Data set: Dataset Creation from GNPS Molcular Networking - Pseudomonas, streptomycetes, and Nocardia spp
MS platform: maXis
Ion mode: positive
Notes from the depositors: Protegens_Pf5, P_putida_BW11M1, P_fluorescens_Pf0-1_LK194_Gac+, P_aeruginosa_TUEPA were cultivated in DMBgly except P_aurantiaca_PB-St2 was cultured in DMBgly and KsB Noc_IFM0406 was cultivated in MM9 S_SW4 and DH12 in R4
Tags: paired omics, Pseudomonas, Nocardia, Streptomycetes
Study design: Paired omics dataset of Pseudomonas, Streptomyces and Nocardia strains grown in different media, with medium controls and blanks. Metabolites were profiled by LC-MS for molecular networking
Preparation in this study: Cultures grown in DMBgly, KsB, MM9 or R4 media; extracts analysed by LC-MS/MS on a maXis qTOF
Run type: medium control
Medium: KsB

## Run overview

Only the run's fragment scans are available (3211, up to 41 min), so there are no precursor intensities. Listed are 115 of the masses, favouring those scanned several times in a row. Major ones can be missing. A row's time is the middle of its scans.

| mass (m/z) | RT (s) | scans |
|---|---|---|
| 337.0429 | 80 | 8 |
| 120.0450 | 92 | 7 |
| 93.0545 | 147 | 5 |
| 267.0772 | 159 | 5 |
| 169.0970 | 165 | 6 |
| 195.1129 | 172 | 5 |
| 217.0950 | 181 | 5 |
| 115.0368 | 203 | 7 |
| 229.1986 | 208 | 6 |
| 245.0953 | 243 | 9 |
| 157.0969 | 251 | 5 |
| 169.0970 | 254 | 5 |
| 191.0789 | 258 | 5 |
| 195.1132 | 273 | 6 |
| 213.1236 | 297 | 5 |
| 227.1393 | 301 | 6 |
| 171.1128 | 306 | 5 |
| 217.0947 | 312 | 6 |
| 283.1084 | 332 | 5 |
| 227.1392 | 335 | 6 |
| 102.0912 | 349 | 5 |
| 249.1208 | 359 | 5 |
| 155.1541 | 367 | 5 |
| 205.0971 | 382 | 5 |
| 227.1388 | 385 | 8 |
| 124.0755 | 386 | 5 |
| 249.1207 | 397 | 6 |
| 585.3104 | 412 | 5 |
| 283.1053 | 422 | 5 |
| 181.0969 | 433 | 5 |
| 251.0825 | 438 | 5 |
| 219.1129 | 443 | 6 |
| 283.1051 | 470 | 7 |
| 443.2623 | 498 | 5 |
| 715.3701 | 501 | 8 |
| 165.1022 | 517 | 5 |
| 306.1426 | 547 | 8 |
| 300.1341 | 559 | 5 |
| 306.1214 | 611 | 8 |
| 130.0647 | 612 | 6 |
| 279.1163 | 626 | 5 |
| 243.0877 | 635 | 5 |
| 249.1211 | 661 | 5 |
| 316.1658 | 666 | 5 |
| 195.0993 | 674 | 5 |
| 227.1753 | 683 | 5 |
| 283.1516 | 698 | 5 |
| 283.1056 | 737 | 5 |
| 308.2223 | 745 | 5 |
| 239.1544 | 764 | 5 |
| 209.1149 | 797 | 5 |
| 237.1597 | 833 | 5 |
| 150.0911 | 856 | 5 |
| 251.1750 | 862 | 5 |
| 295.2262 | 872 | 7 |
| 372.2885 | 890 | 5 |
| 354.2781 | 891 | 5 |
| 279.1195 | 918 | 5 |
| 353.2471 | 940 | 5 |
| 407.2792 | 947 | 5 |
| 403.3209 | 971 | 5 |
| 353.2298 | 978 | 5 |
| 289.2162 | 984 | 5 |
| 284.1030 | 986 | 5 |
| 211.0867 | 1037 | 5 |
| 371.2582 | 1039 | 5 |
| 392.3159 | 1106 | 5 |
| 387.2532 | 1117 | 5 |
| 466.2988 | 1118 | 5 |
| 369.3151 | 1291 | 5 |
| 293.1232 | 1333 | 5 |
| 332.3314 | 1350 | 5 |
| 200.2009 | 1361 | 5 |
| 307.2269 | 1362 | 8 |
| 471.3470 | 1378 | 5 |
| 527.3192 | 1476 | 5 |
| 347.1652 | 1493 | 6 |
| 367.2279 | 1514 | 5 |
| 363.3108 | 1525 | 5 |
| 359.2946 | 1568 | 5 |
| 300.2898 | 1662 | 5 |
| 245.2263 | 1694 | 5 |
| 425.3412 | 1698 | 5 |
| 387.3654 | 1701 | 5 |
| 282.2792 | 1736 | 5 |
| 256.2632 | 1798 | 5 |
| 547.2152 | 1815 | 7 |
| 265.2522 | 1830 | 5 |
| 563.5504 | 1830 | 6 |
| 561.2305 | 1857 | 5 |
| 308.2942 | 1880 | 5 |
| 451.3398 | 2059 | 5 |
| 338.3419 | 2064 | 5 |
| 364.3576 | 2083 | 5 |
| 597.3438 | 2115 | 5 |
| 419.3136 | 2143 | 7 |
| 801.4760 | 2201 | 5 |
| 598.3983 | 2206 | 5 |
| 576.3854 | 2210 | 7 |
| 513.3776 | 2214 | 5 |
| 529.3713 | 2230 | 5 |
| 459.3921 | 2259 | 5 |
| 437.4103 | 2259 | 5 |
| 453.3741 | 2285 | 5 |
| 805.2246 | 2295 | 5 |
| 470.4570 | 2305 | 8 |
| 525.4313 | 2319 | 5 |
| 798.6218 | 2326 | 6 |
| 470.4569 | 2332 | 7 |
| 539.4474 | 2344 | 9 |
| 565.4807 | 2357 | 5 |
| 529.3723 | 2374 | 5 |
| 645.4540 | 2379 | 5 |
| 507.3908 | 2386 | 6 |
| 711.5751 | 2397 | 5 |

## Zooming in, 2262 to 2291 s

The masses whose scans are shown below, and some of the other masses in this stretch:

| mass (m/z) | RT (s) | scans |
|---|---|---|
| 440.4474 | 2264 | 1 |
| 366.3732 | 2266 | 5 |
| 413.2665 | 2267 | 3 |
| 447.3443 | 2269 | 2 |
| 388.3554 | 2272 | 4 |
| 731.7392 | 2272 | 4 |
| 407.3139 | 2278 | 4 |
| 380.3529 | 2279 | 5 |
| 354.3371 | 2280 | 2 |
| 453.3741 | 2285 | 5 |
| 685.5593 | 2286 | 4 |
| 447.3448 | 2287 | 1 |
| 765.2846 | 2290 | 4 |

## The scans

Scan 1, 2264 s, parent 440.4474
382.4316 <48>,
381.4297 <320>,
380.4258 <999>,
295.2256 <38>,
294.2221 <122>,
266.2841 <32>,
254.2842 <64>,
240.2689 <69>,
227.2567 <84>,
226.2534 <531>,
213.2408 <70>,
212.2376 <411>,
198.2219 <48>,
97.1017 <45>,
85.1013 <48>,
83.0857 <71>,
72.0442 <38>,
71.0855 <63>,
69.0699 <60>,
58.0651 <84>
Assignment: Ion C28H58NO2+, likely [M+H]+ of C28H57NO2; structure open.
Fragment ions:
58.0651: C3H8N+
69.0699: C5H9+
71.0855: C5H11+
83.0857: C6H11+
85.1013: C6H13+
97.1017: C7H13+
198.2219: C13H28N+
212.2376: C14H30N+
226.2534: C15H32N+
240.2689: C16H34N+
254.2842: C17H36N+
380.4258: C26H54N+ loss of C2H4O2

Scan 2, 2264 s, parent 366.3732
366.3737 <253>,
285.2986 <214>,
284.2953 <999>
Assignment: Likely N-cyclohexyloctadecanamide, CCCCCCCCCCCCCCCCCC(=O)NC1CCCCC1 or a close isomer (C24H47NO, [M+H]+). Class: Fatty Acyls.
Fragment ions:
284.2953: C18H38NO+ loss of C6H10
366.3737: C24H48NO+ precursor

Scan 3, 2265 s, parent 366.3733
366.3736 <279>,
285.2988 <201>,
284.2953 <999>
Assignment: Tentatively N-cyclohexyloctadecanamide, CCCCCCCCCCCCCCCCCC(=O)NC1CCCCC1 or a related isomer (C24H47NO, [M+H]+).
Fragment ions:
284.2953: C18H38NO+ loss of C6H10
366.3736: C24H48NO+ precursor

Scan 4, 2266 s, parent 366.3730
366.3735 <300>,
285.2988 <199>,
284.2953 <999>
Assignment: Tentatively N-cyclohexyloctadecanamide, CCCCCCCCCCCCCCCCCC(=O)NC1CCCCC1 or a related isomer (C24H47NO, [M+H]+).
Fragment ions:
284.2953: C18H38NO+ loss of C6H10
366.3735: C24H48NO+ precursor

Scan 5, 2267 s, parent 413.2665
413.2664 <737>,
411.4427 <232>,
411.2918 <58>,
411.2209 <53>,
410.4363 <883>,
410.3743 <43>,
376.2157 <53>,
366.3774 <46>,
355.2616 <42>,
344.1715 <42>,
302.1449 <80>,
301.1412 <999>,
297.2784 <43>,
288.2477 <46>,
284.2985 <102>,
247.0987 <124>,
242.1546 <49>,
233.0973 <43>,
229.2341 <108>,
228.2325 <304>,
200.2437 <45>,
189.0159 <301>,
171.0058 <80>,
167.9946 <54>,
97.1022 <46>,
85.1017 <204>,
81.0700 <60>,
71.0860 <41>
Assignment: Tentatively Diisooctyl phthalate, CC(C)CCCCCOC(=O)c1ccccc1C(=O)OCCCCCC(C)C or a related isomer (C24H38O4, [M+Na]+).

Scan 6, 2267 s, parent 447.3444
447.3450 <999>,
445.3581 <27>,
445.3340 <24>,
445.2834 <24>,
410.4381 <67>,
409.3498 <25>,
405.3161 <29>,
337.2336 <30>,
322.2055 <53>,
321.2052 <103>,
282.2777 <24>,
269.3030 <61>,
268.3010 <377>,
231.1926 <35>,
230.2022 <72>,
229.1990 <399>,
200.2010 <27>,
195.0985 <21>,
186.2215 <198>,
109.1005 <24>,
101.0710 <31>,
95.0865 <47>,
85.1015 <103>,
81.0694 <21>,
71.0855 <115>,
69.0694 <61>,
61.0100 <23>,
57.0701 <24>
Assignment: Best ion formula, uncertain: C26H48NaO4+. This spectrum alone may not be enough to confirm it.

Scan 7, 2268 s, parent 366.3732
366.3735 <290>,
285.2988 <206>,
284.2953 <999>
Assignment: Likely N-cyclohexyloctadecanamide, CCCCCCCCCCCCCCCCCC(=O)NC1CCCCC1 or a close isomer (C24H47NO, [M+H]+). Class: Fatty Acyls.
Fragment ions:
284.2953: C18H38NO+ loss of C6H10
366.3735: C24H48NO+ precursor

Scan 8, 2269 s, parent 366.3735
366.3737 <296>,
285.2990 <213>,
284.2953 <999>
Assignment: Tentatively N-cyclohexyloctadecanamide, CCCCCCCCCCCCCCCCCC(=O)NC1CCCCC1 or a related isomer (C24H47NO, [M+H]+).
Fragment ions:
284.2953: C18H38NO+ loss of C6H10
366.3737: C24H48NO+ precursor

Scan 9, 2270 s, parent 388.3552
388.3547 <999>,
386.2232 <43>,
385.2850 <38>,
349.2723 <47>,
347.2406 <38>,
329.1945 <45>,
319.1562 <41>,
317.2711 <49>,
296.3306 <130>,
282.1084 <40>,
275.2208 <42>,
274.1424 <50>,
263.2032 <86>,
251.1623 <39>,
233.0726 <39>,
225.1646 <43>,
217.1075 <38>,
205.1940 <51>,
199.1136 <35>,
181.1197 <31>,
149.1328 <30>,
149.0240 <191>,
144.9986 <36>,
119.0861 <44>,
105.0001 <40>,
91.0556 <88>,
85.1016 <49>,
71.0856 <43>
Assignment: Ion formula C24H47NNaO+; adduct and structure open. Another ion of the same compound would help confirm this.

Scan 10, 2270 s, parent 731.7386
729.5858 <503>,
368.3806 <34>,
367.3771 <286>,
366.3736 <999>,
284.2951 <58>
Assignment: Best ion formula, uncertain: C48H95N2O2+.
Fragment ions:
284.2951: C18H38NO+
366.3736: C24H48NO+

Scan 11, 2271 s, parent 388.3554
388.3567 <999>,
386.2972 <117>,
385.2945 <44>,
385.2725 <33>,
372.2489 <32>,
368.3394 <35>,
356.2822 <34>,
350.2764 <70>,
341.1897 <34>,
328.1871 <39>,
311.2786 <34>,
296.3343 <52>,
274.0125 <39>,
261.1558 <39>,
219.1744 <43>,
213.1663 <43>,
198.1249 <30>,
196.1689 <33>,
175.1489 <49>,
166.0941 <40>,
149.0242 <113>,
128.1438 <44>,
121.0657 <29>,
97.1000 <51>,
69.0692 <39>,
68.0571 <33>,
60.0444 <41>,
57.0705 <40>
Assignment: Ion formula C24H47NNaO+; adduct and structure open. Another ion of the same compound would help confirm this.

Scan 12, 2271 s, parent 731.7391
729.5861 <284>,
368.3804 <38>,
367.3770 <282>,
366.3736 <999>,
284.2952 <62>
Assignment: Best ion formula, uncertain: C48H95N2O2+.
Fragment ions:
284.2952: C18H38NO+
366.3736: C24H48NO+

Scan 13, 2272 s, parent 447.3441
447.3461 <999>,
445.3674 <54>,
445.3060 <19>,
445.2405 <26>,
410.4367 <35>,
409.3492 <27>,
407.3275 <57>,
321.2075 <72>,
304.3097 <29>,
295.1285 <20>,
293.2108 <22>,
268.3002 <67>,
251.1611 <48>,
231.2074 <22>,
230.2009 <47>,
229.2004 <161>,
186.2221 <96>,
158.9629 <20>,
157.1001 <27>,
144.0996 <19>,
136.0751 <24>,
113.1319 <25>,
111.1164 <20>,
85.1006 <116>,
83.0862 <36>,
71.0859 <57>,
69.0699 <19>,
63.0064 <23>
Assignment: Best ion formula, uncertain: C26H48NaO4+.

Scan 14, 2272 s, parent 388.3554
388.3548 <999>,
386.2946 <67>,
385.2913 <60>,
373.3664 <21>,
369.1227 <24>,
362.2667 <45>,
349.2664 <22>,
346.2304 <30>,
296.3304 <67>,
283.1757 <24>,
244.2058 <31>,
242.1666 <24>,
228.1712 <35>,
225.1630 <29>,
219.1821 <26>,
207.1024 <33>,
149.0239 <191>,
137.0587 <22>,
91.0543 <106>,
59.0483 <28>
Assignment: Ion formula C24H47NNaO+; adduct and structure open. Another ion of the same compound would help confirm this.

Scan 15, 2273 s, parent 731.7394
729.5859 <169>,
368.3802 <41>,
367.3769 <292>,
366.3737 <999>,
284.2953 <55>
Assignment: Best ion formula, uncertain: C48H95N2O2+.
Fragment ions:
284.2953: C18H38NO+
366.3737: C24H48NO+

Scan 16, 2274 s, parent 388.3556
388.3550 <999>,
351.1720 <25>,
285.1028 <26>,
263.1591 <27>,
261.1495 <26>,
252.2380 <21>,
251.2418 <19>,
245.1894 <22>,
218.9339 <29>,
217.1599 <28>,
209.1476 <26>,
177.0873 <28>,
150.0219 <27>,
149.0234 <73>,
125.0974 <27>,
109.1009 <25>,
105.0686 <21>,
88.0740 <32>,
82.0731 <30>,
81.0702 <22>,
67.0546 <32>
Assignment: Ion formula C24H47NNaO+; adduct and structure open. Another ion of the same compound would help confirm this.

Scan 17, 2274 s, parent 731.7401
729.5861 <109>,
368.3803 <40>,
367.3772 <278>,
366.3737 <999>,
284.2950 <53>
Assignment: Best ion formula, uncertain: C48H95N2O2+.
Fragment ions:
284.2950: C18H38NO+
366.3737: C24H48NO+

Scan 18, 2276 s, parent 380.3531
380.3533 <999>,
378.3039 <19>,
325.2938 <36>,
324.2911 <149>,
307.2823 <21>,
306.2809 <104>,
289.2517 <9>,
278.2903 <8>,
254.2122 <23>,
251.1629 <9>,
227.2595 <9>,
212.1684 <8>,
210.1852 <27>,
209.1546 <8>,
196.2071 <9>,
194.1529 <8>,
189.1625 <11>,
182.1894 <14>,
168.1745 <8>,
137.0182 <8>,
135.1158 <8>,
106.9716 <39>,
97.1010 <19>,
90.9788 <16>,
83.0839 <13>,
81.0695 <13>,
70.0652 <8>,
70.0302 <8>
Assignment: Ion C24H46NO2+, likely [M+H]+ of C24H45NO2; structure open.
Fragment ions:
70.0652: C4H8N+
81.0695: C6H9+
97.1010: C7H13+
168.1745: C11H22N+
196.2071: C13H26N+
209.1546: C13H21O2+
210.1852: C13H24NO+
254.2122: C15H28NO2+
306.2809: C20H36NO+ loss of C4H10O
324.2911: C20H38NO2+ loss of C4H8
380.3533: C24H46NO2+ precursor

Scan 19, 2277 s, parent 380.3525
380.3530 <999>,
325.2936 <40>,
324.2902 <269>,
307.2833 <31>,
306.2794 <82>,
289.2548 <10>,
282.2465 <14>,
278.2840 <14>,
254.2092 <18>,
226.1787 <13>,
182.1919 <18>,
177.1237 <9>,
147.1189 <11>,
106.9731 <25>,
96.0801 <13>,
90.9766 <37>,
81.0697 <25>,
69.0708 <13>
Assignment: Ion C24H46NO2+, likely [M+H]+ of C24H45NO2; structure open.
Fragment ions:
69.0708: C5H9+
81.0697: C6H9+
96.0801: C6H10N+
278.2840: C19H36N+
306.2794: C20H36NO+ loss of C4H10O
324.2902: C20H38NO2+ loss of C4H8
380.3530: C24H46NO2+ precursor

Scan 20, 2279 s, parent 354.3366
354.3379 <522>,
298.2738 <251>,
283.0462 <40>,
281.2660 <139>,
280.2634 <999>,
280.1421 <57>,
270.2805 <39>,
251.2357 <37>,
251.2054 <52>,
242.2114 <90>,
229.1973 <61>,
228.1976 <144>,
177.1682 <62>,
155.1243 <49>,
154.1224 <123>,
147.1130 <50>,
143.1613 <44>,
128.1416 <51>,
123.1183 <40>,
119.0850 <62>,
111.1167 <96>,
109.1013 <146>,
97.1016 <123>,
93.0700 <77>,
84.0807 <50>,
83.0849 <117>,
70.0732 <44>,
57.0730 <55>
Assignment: Ion formula C22H44NO2+; adduct and structure open.
Fragment ions:
83.0849: C6H11+
84.0807: C5H10N+
93.0700: C7H9+
97.1016: C7H13+
109.1013: C8H13+
111.1167: C8H15+
119.0850: C9H11+
154.1224: C9H16NO+
242.2114: C14H28NO2+
280.2634: C18H34NO+ loss of C4H10O
298.2738: C18H36NO2+ loss of C4H8
354.3379: C22H44NO2+ precursor

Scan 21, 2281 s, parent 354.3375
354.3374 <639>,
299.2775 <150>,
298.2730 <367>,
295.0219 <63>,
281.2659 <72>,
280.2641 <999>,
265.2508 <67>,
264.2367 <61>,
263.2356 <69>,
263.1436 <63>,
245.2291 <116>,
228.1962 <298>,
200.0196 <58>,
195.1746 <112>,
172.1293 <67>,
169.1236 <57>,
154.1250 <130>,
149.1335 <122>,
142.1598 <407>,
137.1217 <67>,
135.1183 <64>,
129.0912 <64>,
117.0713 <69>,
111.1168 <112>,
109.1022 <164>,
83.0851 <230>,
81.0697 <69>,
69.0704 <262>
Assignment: Best ion formula, uncertain: C22H44NO2+.
Fragment ions:
69.0704: C5H9+
81.0697: C6H9+
83.0851: C6H11+
109.1022: C8H13+
111.1168: C8H15+
129.0912: C7H13O2+
142.1598: C9H20N+
149.1335: C11H17+
169.1236: C10H17O2+
195.1746: C13H23O+
228.1962: C13H26NO2+
280.2641: C18H34NO+ loss of C4H10O
354.3374: C22H44NO2+ precursor

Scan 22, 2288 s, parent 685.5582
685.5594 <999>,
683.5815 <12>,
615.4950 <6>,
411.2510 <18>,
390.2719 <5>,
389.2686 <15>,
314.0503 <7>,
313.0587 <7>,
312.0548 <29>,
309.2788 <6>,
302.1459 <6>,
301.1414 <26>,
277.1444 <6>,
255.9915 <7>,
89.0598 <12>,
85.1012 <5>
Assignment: Small ions: 89.0598 C4H9O2+, 85.1012 C6H13+. Often a marker: 89.0598 (polyethylene glycol unit); isomers are possible. No confident formula. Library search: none.

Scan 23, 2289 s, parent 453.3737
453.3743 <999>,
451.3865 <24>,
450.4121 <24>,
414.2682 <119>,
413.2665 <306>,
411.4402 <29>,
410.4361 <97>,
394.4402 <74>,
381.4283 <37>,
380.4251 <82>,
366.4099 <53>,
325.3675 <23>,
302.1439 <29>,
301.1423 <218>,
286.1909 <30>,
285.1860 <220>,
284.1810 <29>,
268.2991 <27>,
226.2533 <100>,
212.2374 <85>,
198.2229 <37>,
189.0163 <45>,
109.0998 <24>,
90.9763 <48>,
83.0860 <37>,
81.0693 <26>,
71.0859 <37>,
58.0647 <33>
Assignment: Small ions: 83.0860 C6H11+, 81.0693 C6H9+, 71.0859 C5H11+, 58.0647 C3H8N+. No confident formula. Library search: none.

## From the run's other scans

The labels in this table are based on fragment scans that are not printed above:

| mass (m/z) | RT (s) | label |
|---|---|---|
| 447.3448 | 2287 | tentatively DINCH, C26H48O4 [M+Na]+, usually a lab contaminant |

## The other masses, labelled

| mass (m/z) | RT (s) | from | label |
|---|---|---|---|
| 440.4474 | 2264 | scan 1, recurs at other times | probably C28H57NO2 [M+H]+ (perhaps background, or a peak's tail) |
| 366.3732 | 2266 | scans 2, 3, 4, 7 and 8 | likely N-cyclohexyloctadecanamide or an isomer, C24H47NO [M+H]+, usually a lab contaminant |
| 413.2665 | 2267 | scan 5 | tentatively Diisooctyl phthalate or an isomer, C24H38O4 [M+Na]+, usually a lab contaminant |
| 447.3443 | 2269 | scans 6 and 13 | tentatively C26H48NaO4+ |
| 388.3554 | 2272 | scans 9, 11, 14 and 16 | probably C24H47NNaO+ |
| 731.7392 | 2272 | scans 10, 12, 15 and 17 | tentatively C48H95N2O2+ |
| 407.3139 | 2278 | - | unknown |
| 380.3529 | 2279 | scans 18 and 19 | probably C24H45NO2 [M+H]+ |
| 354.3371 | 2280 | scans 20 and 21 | C22H44NO2+ |
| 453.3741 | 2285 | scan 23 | unknown |
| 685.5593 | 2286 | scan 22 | unknown |
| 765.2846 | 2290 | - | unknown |